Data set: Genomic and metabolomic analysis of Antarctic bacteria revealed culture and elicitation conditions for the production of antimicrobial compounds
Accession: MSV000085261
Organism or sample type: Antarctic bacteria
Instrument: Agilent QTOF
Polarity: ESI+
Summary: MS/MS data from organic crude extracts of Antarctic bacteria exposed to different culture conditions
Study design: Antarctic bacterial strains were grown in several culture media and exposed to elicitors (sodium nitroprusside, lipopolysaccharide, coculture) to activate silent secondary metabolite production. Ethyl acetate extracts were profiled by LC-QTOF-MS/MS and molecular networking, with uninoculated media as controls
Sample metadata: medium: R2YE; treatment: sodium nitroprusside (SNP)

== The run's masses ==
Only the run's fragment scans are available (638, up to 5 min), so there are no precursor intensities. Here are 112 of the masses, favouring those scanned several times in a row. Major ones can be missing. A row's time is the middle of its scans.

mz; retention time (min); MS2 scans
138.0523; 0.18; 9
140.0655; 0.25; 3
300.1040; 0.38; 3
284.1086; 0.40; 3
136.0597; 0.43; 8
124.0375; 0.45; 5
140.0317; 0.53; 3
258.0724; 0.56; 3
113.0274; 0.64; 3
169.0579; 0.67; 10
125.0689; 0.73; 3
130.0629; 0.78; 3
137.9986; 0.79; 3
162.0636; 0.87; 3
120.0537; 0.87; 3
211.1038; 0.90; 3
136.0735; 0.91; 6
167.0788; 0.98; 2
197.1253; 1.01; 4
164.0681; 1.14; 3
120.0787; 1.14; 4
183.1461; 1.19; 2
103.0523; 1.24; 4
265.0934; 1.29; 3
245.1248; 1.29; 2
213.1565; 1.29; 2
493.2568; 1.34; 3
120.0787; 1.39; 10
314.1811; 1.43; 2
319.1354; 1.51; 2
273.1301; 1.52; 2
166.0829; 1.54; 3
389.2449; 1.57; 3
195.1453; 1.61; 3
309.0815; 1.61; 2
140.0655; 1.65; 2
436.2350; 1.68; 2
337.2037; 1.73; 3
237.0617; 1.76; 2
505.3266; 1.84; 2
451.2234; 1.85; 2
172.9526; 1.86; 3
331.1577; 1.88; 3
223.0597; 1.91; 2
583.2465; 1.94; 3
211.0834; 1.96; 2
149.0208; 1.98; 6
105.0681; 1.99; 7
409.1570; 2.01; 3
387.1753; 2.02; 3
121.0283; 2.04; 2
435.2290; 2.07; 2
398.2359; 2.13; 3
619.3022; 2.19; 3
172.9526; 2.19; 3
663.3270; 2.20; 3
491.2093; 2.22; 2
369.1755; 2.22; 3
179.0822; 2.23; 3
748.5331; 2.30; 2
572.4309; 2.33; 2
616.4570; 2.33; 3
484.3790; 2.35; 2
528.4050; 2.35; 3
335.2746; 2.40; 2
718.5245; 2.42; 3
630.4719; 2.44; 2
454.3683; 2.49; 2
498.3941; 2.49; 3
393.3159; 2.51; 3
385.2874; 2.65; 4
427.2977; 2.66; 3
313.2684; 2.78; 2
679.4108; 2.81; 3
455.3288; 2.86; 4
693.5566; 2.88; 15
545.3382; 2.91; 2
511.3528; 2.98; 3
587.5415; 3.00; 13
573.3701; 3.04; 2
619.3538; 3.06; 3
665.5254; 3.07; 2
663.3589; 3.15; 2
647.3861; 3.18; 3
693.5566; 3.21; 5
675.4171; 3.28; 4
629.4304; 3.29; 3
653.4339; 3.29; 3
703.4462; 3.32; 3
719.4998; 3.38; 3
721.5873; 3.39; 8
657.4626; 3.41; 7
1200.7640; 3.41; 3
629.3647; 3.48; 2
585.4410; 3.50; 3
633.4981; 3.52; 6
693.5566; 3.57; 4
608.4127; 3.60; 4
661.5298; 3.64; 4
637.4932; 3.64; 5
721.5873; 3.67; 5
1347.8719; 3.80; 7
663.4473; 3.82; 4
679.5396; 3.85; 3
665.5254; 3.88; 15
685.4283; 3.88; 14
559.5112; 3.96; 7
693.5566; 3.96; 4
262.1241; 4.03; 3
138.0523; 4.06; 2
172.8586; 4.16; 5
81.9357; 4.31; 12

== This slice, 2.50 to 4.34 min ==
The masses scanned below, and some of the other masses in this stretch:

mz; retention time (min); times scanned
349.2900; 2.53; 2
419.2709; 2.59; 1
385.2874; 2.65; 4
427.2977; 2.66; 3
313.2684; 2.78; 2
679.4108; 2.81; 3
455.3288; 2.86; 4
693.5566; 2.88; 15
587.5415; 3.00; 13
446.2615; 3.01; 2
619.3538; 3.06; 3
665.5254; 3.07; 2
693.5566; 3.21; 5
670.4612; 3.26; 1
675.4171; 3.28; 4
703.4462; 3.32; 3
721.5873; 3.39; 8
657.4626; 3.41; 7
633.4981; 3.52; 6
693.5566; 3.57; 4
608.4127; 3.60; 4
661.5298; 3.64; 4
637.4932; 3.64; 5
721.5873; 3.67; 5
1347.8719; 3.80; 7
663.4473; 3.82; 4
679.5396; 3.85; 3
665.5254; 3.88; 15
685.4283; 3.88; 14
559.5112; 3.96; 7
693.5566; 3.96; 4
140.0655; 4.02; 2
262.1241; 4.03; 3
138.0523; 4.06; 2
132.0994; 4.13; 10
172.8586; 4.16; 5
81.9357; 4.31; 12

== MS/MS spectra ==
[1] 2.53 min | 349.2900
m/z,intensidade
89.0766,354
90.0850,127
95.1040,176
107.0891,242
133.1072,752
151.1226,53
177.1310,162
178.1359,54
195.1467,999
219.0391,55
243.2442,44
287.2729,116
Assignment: Ion formula probably C19H41O5+. A better scan would help confirm this. Some main peaks are unassigned, so the spectrum may be mixed.

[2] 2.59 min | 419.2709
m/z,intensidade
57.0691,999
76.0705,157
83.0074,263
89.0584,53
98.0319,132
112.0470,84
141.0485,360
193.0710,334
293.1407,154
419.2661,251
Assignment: Fragments with one fitting formula: 89.0584 C4H9O2+, 57.0691 C4H9+.

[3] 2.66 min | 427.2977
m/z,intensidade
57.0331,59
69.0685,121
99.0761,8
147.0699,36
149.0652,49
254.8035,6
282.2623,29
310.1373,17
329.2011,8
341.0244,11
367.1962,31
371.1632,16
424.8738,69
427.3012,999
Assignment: Fragments with one fitting formula: 69.0685 C5H9+, 57.0331 C3H5O+.

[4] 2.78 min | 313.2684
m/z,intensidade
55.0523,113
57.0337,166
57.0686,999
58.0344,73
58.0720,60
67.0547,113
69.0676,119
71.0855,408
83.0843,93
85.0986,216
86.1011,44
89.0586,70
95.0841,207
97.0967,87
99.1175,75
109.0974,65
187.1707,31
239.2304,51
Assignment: Fragments with one fitting formula: 99.1175 C7H15+, 89.0586 C4H9O2+, 83.0843 C6H11+, 71.0855 C5H11+, 67.0547 C5H7+, 57.0686 C4H9+, 57.0337 C3H5O+.

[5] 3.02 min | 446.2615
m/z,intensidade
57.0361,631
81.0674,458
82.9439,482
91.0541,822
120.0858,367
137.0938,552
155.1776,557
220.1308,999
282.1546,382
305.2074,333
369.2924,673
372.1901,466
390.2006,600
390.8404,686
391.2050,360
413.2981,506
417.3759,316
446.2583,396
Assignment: Losses from the precursor: C4H8 to 390.2006. Fragments with one fitting formula: 155.1776 C11H23+, 91.0541 C7H7+. Possible markers: 91.0541 (benzyl or tropylium).

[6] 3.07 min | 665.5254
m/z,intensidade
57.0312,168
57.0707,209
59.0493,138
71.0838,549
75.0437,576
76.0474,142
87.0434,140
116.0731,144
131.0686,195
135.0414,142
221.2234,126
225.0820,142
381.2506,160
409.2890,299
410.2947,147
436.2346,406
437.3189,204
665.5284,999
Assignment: Fragments with one fitting formula: 87.0434 C4H7O2+, 75.0437 C3H7O2+, 71.0838 C5H11+, 59.0493 C3H7O+, 57.0707 C4H9+.

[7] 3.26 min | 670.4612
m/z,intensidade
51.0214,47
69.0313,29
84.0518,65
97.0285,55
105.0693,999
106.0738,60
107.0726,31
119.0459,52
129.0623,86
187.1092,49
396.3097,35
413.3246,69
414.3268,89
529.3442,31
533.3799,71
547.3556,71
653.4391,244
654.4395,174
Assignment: Likely formula C40H60O7 ([M+NH4]+, ion C40H64NO7+). A better scan would help confirm this.
Fragment ions:
51.0214 C4H3+
97.0285 C5H5O2+
105.0693 C8H9+
187.1092 C13H15O+
413.3246 C24H45O5+
533.3799 C32H53O6+
547.3556 C32H51O7+
653.4391 C40H61O7+ (NH3 lost)
654.4395 C39H60NO7+ (CH4 lost)
Ranked candidates for C40H60O7 [M+NH4]+:
CCCCCCCCCCCCCCCCCC(=O)OCC(O)C1OC(c2ccc(C)cc2)OC2COC(c3ccc(C)cc3)OC21 31%
something else 69%

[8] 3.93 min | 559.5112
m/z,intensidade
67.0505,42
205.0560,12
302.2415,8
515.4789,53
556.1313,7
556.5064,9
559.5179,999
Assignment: [M+Na]+ of C34H68N2O2; a weak lead is N-[2-(hexadecanoylamino)ethyl]hexadecanamide, CCCCCCCCCCCCCCCC(=O)NCCNC(=O)CCCCCCCCCCCCCCC or something close to it. Class: Fatty Acyls. This ion alone may not settle the call.
Fragment ions:
302.2415 C18H33NNaO+
515.4789 C33H64NaO2+ (CH4N2 lost)
559.5179 precursor

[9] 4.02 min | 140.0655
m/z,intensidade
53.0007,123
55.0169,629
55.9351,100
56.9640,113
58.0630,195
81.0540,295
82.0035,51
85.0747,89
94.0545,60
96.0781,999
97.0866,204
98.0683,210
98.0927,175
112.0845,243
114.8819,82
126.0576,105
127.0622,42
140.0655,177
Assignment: Reads as inorganic or metal-containing ion. A better scan would help confirm this.

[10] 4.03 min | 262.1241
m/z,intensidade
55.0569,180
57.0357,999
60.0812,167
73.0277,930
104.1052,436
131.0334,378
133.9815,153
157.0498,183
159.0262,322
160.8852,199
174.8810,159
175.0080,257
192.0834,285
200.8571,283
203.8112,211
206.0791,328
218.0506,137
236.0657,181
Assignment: Fragments with one fitting formula: 104.1052 C5H14NO+, 60.0812 C3H10N+. Possible markers: 104.1052 (choline).

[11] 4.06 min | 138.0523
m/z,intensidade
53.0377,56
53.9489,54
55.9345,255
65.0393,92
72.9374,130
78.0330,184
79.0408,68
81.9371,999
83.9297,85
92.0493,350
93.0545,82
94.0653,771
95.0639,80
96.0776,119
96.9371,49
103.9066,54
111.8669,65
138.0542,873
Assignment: Fragments with one fitting formula: 65.0393 C5H5+.

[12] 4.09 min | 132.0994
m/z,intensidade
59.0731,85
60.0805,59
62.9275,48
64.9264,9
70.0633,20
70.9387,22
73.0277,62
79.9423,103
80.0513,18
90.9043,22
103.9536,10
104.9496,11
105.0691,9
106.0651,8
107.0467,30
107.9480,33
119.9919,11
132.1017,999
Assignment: Likely formula C6H13NO2 ([M+H]+, ion C6H14NO2+).

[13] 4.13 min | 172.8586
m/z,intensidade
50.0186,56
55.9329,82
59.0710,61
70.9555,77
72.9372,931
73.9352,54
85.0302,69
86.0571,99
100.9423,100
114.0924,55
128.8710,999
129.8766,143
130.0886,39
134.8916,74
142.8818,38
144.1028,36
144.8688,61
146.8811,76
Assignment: Reads as inorganic or metal-containing ion.

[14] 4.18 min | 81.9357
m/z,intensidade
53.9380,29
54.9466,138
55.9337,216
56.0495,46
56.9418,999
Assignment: Reads as inorganic or metal-containing ion.

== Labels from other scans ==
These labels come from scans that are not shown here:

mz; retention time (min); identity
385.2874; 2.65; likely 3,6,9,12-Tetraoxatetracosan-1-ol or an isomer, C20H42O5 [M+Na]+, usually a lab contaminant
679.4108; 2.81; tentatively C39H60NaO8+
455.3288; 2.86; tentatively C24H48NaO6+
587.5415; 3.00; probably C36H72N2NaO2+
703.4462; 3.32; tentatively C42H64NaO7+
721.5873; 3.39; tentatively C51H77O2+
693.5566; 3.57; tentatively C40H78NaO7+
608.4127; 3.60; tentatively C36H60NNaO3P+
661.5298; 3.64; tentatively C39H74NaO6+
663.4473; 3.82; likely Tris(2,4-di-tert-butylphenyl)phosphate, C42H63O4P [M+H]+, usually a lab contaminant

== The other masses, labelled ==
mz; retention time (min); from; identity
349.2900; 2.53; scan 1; tentatively C19H41O5+ (the spectrum may be mixed)
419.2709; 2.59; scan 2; not assigned
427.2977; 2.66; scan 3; not assigned
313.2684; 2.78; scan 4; not assigned
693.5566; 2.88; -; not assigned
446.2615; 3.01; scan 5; not assigned
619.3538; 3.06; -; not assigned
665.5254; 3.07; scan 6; not assigned
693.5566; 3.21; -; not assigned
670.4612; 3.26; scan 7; probably C40H60O7 [M+NH4]+
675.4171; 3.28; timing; probably [M+Na]+ of the molecule that gives 670.4612 (C40H60O7)
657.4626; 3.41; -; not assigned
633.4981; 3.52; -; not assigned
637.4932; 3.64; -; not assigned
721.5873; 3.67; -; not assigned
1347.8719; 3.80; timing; probably [2M+Na]+ of the molecule that gives 663.4473 (likely Tris(2,4-di-tert-butylphenyl)phosphate), usually a lab contaminant
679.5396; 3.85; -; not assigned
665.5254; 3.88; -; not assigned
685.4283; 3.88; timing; probably [M+Na]+ of the molecule that gives 663.4473 (likely Tris(2,4-di-tert-butylphenyl)phosphate), usually a lab contaminant
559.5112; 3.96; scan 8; tentatively N-[2-(hexadecanoylamino)ethyl]hexadecanamide or an isomer, C34H68N2O2 [M+Na]+, usually a lab contaminant
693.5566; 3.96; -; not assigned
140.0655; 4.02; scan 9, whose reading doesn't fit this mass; not assigned
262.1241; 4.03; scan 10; not assigned
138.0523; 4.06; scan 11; not assigned
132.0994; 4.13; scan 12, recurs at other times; probably C6H13NO2 [M+H]+ (perhaps background, or a peak's tail)
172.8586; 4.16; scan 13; probably an inorganic or metal-containing ion
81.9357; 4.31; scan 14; probably an inorganic or metal-containing ion

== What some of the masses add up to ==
- At 3.26 min, 2 masses probably come from one molecule, C40H60O7: 670.4612 [M+NH4]+ and 675.4171 [M+Na]+.
- At 3.82 min, 3 masses probably come from one molecule, likely Tris(2,4-di-tert-butylphenyl)phosphate (C42H63O4P), usually a lab contaminant: 663.4473 [M+H]+, 685.4283 [M+Na]+ and 1347.8719 [2M+Na]+.